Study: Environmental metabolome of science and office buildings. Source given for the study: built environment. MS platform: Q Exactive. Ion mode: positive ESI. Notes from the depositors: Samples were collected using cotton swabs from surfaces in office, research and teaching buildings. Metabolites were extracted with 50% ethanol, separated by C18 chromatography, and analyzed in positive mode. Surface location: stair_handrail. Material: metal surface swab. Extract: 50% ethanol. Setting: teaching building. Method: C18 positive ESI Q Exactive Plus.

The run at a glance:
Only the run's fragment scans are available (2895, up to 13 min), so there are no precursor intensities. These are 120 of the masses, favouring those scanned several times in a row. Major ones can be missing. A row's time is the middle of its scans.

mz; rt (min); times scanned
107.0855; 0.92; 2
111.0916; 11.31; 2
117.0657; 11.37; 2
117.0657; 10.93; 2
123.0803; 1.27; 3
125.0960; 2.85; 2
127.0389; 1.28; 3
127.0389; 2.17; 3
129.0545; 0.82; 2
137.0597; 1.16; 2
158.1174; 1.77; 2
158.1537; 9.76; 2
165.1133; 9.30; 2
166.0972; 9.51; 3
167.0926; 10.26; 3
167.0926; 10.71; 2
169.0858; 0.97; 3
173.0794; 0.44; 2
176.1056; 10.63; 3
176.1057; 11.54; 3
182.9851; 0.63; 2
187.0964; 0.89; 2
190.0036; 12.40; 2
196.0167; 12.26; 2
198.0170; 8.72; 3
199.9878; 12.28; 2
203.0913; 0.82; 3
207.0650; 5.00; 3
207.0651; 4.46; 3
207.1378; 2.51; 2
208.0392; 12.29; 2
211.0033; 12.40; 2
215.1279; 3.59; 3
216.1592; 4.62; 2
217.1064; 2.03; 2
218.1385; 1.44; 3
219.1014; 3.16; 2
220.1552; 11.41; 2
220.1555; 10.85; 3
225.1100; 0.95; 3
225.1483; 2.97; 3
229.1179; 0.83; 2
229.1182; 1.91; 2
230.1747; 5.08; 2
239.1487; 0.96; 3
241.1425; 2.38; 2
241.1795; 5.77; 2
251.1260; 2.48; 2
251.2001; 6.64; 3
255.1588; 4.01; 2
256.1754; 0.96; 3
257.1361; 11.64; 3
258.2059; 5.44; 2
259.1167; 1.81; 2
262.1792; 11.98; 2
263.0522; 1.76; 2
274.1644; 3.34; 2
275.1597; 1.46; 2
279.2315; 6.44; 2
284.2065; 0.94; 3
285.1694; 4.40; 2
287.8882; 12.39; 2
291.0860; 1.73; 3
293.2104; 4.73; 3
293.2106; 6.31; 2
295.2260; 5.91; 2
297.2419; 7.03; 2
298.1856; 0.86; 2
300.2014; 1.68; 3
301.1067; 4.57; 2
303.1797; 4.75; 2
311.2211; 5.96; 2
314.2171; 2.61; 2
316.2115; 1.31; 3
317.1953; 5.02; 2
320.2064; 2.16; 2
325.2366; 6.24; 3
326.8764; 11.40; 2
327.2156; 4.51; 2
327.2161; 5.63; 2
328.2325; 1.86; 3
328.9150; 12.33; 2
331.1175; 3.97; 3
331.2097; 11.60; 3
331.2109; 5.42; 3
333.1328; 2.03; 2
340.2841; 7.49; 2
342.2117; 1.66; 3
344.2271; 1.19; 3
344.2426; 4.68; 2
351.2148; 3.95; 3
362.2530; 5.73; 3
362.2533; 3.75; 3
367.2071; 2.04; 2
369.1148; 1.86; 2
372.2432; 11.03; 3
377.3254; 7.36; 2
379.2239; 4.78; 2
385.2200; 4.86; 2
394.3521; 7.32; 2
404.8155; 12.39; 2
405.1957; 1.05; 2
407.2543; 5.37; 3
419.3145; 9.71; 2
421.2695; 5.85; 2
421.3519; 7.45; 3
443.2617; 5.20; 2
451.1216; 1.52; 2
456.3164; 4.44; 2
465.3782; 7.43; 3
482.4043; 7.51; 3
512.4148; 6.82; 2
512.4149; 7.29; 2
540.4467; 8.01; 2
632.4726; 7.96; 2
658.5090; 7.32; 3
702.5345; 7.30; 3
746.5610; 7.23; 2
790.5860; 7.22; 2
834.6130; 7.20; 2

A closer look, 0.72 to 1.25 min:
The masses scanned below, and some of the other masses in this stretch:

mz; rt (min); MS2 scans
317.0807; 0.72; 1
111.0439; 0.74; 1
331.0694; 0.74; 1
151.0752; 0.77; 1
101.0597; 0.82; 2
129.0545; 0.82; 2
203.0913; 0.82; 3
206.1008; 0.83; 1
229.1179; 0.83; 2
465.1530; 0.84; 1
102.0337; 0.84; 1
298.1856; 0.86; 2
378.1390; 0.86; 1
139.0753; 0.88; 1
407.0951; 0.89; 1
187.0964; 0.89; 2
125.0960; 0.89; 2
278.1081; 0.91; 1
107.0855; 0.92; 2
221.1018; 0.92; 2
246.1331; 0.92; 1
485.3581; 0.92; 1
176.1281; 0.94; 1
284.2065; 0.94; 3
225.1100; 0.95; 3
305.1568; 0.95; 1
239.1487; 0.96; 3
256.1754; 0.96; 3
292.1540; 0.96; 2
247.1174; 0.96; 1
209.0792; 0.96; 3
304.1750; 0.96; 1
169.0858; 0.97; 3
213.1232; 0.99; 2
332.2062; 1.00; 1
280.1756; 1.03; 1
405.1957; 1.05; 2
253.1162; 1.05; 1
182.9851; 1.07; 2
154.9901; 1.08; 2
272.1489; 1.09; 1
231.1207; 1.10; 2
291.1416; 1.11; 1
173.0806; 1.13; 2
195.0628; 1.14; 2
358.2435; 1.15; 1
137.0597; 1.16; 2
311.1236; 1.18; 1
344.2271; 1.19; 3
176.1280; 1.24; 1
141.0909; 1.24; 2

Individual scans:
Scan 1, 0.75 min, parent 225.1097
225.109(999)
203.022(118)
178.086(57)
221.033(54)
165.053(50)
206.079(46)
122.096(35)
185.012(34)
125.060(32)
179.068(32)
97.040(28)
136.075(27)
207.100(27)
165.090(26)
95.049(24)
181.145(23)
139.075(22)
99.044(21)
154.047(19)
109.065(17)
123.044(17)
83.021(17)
Losses from the precursor: H2O to 207.100, C2H6O to 179.068. By mass alone: 122.096 C8H12N+, 99.044 C5H7O2+.

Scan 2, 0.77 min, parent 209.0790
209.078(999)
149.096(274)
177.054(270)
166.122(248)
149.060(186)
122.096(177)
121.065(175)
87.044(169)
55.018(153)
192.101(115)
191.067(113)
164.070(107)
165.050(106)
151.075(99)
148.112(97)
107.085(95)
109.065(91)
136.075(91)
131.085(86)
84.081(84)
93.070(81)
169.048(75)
Losses from the precursor: H2O to 191.067. By mass alone: 151.075 C9H11O2+, 149.096 C10H13O+, 136.075 C8H10NO+, 131.085 C10H11+, 121.065 C8H9O+, 109.065 C7H9O+, 107.085 C8H11+, 93.070 C7H9+, 87.044 C4H7O2+, 55.018 C3H3O+.

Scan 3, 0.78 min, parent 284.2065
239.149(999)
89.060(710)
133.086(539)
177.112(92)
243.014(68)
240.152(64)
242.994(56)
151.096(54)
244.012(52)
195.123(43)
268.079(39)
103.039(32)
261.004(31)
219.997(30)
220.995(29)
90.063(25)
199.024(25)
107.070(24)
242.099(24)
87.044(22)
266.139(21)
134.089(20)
[M+NH4]+ of C12H26O6; best candidate, uncertain: 3,6,9,12,15-Pentaoxaheptadecan-1-ol, CCOCCOCCOCCOCCOCCO. Estimated probability 0.53. Likely class: Organooxygen compounds.
Possible structures for C12H26O6 [M+NH4]+ (probability):
  3,6,9,12,15-Pentaoxaheptadecan-1-ol, CCOCCOCCOCCOCCOCCO (0.53)
  something else (0.47)
Fragment ions:
  89.060 C4H9O2+
  133.086 C6H13O3+
  151.096 C6H15O4+
  195.123 C8H19O5+ (C4H11NO lost)
  239.149 C10H23O6+ (C2H7N lost)

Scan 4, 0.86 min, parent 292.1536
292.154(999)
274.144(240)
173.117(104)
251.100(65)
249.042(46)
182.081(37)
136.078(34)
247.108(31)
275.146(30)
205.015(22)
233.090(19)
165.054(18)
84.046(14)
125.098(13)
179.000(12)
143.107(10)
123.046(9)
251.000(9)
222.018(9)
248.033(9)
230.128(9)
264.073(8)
Composition C16H22NO4+; not identified further. Estimated probability 0.92.
Fragment ions:
  143.107 C8H15O2+
  165.054 C9H9O3+
  173.117 C9H17O3+
  182.081 C9H12NO3+
  274.144 C16H20NO3+ (H2O lost)
  292.154 C16H22NO4+ (precursor)

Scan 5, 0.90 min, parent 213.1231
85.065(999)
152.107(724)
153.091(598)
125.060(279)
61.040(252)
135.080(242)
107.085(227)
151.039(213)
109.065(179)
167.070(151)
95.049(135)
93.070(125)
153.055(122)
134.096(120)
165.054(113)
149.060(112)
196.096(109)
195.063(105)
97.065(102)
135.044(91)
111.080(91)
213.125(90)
Likely formula C10H16N2O3 ([M+H]+, ion C10H17N2O3+). Estimated probability 0.74.
Fragment ions:
  85.065 C5H9O+
  93.070 C7H9+
  95.049 C6H7O+
  97.065 C6H9O+
  107.085 C8H11+
  109.065 C7H9O+
  111.080 C7H11O+
  125.060 C7H9O2+ (C3H8N2O lost)
  134.096 C9H12N+ (CH5NO3 lost)
  135.044 C8H7O2+
  135.080 C9H11O+ (CH6N2O2 lost)
  149.060 C9H9O2+
  152.107 C9H14NO+ (CH3NO2 lost)
  153.055 C8H9O3+ (C2H8N2 lost)
  153.091 C9H13O2+ (CH4N2O lost)
  167.070 C9H11O3+ (CH6N2 lost)
  196.096 C10H14NO3+ (NH3 lost)
  213.125 C10H17N2O3+ (precursor)

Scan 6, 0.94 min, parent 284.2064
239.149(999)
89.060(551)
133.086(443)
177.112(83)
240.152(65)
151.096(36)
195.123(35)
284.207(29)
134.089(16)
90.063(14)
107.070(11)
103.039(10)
[M+NH4]+ of C12H26O6; best candidate, uncertain: 3,6,9,12,15-Pentaoxaheptadecan-1-ol, CCOCCOCCOCCOCCOCCO. Estimated probability 0.55. Likely class: Organooxygen compounds.
Possible structures for C12H26O6 [M+NH4]+ (probability):
  3,6,9,12,15-Pentaoxaheptadecan-1-ol, CCOCCOCCOCCOCCOCCO (0.55)
  something else (0.45)
Fragment ions:
  89.060 C4H9O2+
  133.086 C6H13O3+
  239.149 C10H23O6+ (C2H7N lost)
  284.207 C12H30NO6+ (precursor)

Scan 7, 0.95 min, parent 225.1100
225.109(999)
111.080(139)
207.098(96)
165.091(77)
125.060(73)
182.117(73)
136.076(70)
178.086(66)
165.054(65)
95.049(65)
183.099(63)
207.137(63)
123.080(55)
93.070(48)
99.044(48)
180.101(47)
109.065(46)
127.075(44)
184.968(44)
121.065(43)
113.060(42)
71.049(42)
Ion formula probably C10H18NaO4+. A better scan would help confirm this. Estimated probability 0.77.
Fragment ions:
  71.049 C4H7O+
  93.070 C7H9+
  95.049 C6H7O+
  99.044 C5H7O2+
  109.065 C7H9O+
  111.080 C7H11O+
  113.060 C6H9O2+
  121.065 C8H9O+
  123.080 C8H11O+
  125.060 C7H9O2+
  127.075 C7H11O2+ (C3H7NaO2 lost)
  165.091 C10H13O2+
  183.099 C8H16NaO3+ (C2H2O lost)
  207.098 C10H16NaO3+ (H2O lost)
  225.109 C10H18NaO4+ (precursor)

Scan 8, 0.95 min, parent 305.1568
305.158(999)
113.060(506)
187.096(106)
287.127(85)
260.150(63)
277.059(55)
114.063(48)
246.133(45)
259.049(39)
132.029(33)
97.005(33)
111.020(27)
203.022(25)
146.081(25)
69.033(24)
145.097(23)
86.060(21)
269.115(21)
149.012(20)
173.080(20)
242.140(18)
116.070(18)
[M+Na]+ of C12H26O7, probably Hexaethylene glycol, OCCOCCOCCOCCOCCOCCO. This ion alone may not settle the call. Estimated probability 0.78.
Fragment ions:
  69.033 C4H5O+
  113.060 C6H9O2+
  187.096 C9H15O4+
  305.158 C12H26NaO7+ (precursor)

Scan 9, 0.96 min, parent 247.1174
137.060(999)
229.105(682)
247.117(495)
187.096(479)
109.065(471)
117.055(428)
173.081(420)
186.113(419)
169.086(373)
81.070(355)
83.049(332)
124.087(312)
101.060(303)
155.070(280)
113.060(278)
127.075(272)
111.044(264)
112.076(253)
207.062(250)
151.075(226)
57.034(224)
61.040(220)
Likely formula C11H18O6 ([M+H]+, ion C11H19O6+). Estimated probability 0.84.
Fragment ions:
  57.034 C3H5O+
  81.070 C6H9+
  83.049 C5H7O+
  101.060 C5H9O2+
  109.065 C7H9O+
  111.044 C6H7O2+
  113.060 C6H9O2+
  117.055 C5H9O3+
  127.075 C7H11O2+
  137.060 C8H9O2+
  151.075 C9H11O2+
  155.070 C8H11O3+ (C3H8O3 lost)
  169.086 C9H13O3+ (C2H6O3 lost)
  173.081 C8H13O4+ (C3H6O2 lost)
  187.096 C9H15O4+ (C2H4O2 lost)
  247.117 C11H19O6+ (precursor)

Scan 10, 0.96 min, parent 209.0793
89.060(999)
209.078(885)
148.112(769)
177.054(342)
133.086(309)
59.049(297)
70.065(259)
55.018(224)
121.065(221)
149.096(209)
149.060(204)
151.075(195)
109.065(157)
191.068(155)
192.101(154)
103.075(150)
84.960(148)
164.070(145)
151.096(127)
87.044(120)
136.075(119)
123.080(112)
Losses from the precursor: H2O to 191.068. By mass alone: 151.075 C9H11O2+, 149.096 C10H13O+, 136.075 C8H10NO+, 133.086 C6H13O3+, 123.080 C8H11O+, 121.065 C8H9O+, 109.065 C7H9O+, 103.075 C5H11O2+, 89.060 C4H9O2+, 87.044 C4H7O2+, 70.065 C4H8N+, 59.049 C3H7O+, 55.018 C3H3O+.

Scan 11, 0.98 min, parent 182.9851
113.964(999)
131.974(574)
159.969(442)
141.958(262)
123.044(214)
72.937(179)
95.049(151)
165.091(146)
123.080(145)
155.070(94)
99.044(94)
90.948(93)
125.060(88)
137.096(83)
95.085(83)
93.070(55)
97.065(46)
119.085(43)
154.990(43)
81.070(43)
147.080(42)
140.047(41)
Probably not a sample metabolite as such: iron adduct ion, FeC5H7N2O2+. A better scan would help confirm this. Estimated probability 0.92.

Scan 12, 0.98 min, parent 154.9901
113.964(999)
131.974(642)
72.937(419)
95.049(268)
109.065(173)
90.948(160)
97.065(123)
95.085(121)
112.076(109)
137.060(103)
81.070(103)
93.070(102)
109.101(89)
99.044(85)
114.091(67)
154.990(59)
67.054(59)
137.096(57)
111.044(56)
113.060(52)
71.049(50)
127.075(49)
Probably not a sample metabolite as such: iron adduct ion, FeC4H7N2O+. Estimated probability 0.89.

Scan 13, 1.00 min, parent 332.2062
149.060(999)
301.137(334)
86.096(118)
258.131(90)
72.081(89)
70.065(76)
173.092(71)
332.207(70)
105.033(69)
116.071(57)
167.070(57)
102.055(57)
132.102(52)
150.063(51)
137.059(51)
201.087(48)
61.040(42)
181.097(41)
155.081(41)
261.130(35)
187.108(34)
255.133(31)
Likely formula C16H26O6 ([M+NH4]+, ion C16H30NO6+). A better scan would help confirm this. Estimated probability 0.71.
Fragment ions:
  105.033 C7H5O+
  137.059 C8H9O2+
  149.060 C9H9O2+
  167.070 C9H11O3+
  332.207 C16H30NO6+ (precursor)

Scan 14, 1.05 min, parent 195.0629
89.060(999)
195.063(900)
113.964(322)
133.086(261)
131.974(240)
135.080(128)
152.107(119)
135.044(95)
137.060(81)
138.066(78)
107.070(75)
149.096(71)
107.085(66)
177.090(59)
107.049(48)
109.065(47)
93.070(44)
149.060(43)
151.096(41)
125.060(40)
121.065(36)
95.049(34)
Ion formula probably C8H12NaO4+. A better scan would help confirm this.

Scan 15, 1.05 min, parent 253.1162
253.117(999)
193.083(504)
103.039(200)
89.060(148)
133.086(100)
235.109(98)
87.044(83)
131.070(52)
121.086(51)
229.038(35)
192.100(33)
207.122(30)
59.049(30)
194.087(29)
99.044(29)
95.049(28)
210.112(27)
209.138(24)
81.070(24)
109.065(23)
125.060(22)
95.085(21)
By mass alone: 133.086 C6H13O3+, 131.070 C6H11O3+, 121.086 C5H13O3+, 103.039 C4H7O3+, 99.044 C5H7O2+, 95.049 C6H7O+, 89.060 C4H9O2+, 87.044 C4H7O2+, 59.049 C3H7O+.

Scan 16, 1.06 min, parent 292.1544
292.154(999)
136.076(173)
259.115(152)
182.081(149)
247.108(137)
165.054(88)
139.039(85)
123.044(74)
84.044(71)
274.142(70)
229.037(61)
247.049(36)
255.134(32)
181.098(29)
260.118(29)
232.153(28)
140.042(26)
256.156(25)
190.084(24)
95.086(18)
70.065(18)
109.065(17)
Likely formula C16H21NO4 ([M+H]+, ion C16H22NO4+). Estimated probability 0.80.
Fragment ions:
  70.065 C4H8N+
  84.044 C4H6NO+
  95.086 C7H11+
  109.065 C7H9O+
  123.044 C7H7O2+
  136.076 C8H10NO+
  139.039 C7H7O3+
  165.054 C9H9O3+
  182.081 C9H12NO3+
  292.154 C16H22NO4+ (precursor)

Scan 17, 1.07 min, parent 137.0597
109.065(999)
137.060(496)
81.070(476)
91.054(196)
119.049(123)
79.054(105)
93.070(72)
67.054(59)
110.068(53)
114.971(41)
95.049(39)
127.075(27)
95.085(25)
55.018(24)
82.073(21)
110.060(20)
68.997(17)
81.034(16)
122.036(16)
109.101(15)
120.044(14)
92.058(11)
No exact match. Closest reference: 4-Methylcatechol, Cc1ccc(O)c(O)c1 ([M+H]+ 125.0597), shifted by +12.0000 (+C). Formula C8H8O2, [M+H]+. The link is tentative.
Fragment ions:
  55.018 C3H3O+ (C5H6O lost)
  67.054 C5H7+ (C3H2O2 lost)
  68.997 C3HO2+ (C5H8 lost)
  79.054 C6H7+ (C2H2O2 lost)
  81.034 C5H5O+ (C3H4O lost)
  81.070 C6H9+ (C2O2 lost)
  91.054 C7H7+ (CH2O2 lost)
  93.070 C7H9+ (CO2 lost)
  95.049 C6H7O+ (C2H2O lost)
  109.065 C7H9O+ (CO lost)
  119.049 C8H7O+ (H2O lost)
  137.060 C8H9O2+ (precursor)

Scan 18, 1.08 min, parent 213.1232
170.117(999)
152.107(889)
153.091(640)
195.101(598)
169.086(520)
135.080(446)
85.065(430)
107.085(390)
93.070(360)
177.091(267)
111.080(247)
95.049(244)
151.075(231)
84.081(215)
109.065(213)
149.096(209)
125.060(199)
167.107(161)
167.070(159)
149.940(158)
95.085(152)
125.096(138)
Likely formula C10H16N2O3 ([M+H]+, ion C10H17N2O3+). Estimated probability 0.75.
Fragment ions:
  84.081 C5H10N+
  85.065 C5H9O+
  93.070 C7H9+
  95.049 C6H7O+
  95.085 C7H11+
  107.085 C8H11+
  109.065 C7H9O+
  111.080 C7H11O+
  125.060 C7H9O2+ (C3H8N2O lost)
  125.096 C8H13O+ (C2H4N2O2 lost)
  135.080 C9H11O+ (CH6N2O2 lost)
  151.075 C9H11O2+ (CH6N2O lost)
  152.107 C9H14NO+ (CH3NO2 lost)
  153.091 C9H13O2+ (CH4N2O lost)
  167.070 C9H11O3+ (CH6N2 lost)
  169.086 C9H13O3+ (CH4N2 lost)
  170.117 C9H16NO2+ (HNCO lost)

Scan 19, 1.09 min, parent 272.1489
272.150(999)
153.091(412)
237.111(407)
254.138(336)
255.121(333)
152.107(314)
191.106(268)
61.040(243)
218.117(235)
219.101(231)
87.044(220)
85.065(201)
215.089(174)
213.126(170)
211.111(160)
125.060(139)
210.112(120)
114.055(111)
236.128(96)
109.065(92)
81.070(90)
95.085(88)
Composition C13H22NO5+; not identified further. Estimated probability 0.99.
Fragment ions:
  81.070 C6H9+
  85.065 C5H9O+
  87.044 C4H7O2+
  95.085 C7H11+
  109.065 C7H9O+
  125.060 C7H9O2+
  152.107 C9H14NO+
  153.091 C9H13O2+
  191.106 C12H15O2+
  210.112 C11H16NO3+ (C2H6O2 lost)
  218.117 C13H16NO2+ (3 H2O lost)
  219.101 C13H15O3+ (2 H2O + NH3 lost)
  236.128 C13H18NO3+ (2 H2O lost)
  237.111 C13H17O4+ (H2O + NH3 lost)
  254.138 C13H20NO4+ (H2O lost)
  272.150 C13H22NO5+ (precursor)

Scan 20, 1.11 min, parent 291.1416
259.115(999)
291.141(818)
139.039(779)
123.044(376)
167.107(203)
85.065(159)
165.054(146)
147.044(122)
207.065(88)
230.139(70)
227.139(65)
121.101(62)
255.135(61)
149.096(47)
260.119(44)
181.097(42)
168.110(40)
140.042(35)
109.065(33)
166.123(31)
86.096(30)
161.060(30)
Losses from the precursor: CH4O to 259.115. By mass alone: 123.044 C7H7O2+, 121.101 C9H13+, 85.065 C5H9O+.

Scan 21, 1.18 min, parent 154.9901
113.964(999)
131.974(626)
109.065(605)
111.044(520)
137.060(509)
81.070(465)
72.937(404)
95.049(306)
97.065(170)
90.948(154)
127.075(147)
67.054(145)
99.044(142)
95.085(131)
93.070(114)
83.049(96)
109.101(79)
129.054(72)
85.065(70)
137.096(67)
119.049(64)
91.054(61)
Probably not a sample metabolite as such: iron adduct ion, FeC4H7N2O+. Estimated probability 0.89.

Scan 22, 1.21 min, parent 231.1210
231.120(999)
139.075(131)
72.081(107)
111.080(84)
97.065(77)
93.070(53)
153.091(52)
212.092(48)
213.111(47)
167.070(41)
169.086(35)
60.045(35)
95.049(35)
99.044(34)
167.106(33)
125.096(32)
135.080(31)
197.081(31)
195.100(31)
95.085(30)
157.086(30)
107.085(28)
Losses from the precursor: H2O to 213.111, 2 H2O to 195.100. By mass alone: 157.086 C8H13O3+, 125.096 C8H13O+, 111.080 C7H11O+, 107.085 C8H11+, 99.044 C5H7O2+, 97.065 C6H9O+, 95.085 C7H11+, 95.049 C6H7O+, 93.070 C7H9+, 72.081 C4H10N+, 60.045 C2H6NO+.

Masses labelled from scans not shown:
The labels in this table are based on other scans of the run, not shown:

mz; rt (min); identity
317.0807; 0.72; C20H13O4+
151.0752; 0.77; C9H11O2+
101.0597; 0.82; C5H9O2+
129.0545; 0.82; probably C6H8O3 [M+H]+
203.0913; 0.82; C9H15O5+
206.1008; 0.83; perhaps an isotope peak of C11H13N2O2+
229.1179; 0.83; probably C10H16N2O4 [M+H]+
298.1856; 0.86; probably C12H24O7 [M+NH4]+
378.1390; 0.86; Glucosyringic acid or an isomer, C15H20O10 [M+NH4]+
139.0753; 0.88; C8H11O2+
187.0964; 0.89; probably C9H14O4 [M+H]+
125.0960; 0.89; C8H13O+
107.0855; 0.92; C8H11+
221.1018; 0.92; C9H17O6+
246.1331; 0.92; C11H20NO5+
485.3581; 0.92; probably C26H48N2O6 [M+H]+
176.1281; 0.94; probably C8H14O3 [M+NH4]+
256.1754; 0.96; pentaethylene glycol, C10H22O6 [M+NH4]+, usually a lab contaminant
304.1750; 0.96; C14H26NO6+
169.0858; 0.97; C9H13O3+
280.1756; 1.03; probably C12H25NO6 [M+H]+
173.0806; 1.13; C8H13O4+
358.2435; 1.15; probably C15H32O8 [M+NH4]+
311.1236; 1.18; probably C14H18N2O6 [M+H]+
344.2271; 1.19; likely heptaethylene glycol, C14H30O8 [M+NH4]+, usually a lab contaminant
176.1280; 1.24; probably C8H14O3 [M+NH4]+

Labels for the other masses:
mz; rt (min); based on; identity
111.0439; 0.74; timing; probably [M+H-H2O]+ of the molecule that gives 129.0545 (C6H8O3)
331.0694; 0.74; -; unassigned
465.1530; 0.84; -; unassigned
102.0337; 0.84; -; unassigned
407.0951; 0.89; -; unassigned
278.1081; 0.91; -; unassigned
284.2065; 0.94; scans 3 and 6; tentatively 3,6,9,12,15-Pentaoxaheptadecan-1-ol, C12H26O6 [M+NH4]+, usually a lab contaminant
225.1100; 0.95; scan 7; tentatively C10H18NaO4+
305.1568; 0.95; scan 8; likely Hexaethylene glycol, C12H26O7 [M+Na]+, usually a lab contaminant
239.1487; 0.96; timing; probably [M+H]+ of the molecule that gives 256.1754 (pentaethylene glycol), usually a lab contaminant
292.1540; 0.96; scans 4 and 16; probably C16H21NO4 [M+H]+
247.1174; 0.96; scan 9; probably C11H18O6 [M+H]+
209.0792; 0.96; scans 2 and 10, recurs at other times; unassigned (perhaps background, or a peak's tail)
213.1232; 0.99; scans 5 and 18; probably C10H16N2O3 [M+H]+
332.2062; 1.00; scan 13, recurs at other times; probably C16H26O6 [M+NH4]+ (perhaps background, or a peak's tail)
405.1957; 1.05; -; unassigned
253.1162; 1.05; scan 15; unassigned
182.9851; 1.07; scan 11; probably an iron adduct ion
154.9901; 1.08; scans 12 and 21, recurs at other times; probably an iron adduct ion (perhaps background, or a peak's tail)
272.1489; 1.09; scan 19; C13H22NO5+
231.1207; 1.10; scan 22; unassigned
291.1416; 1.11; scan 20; unassigned
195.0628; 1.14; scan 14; tentatively C8H12NaO4+
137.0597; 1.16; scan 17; probably C8H8O2 [M+H]+
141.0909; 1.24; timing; probably [M+H-H2O]+ of the molecule that gives 176.1280 (C8H14O3)

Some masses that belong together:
- At 0.82 min, 2 masses probably come from one molecule, C6H8O3: 129.0545 [M+H]+ and 111.0439 [M+H-H2O]+.
- At 0.96 min, 2 masses probably come from one molecule, pentaethylene glycol (C10H22O6), usually a lab contaminant: 256.1754 [M+NH4]+ and 239.1487 [M+H]+.
- At 1.24 min, 2 masses probably come from one molecule, C8H14O3: 176.1280 [M+NH4]+ and 141.0909 [M+H-H2O]+.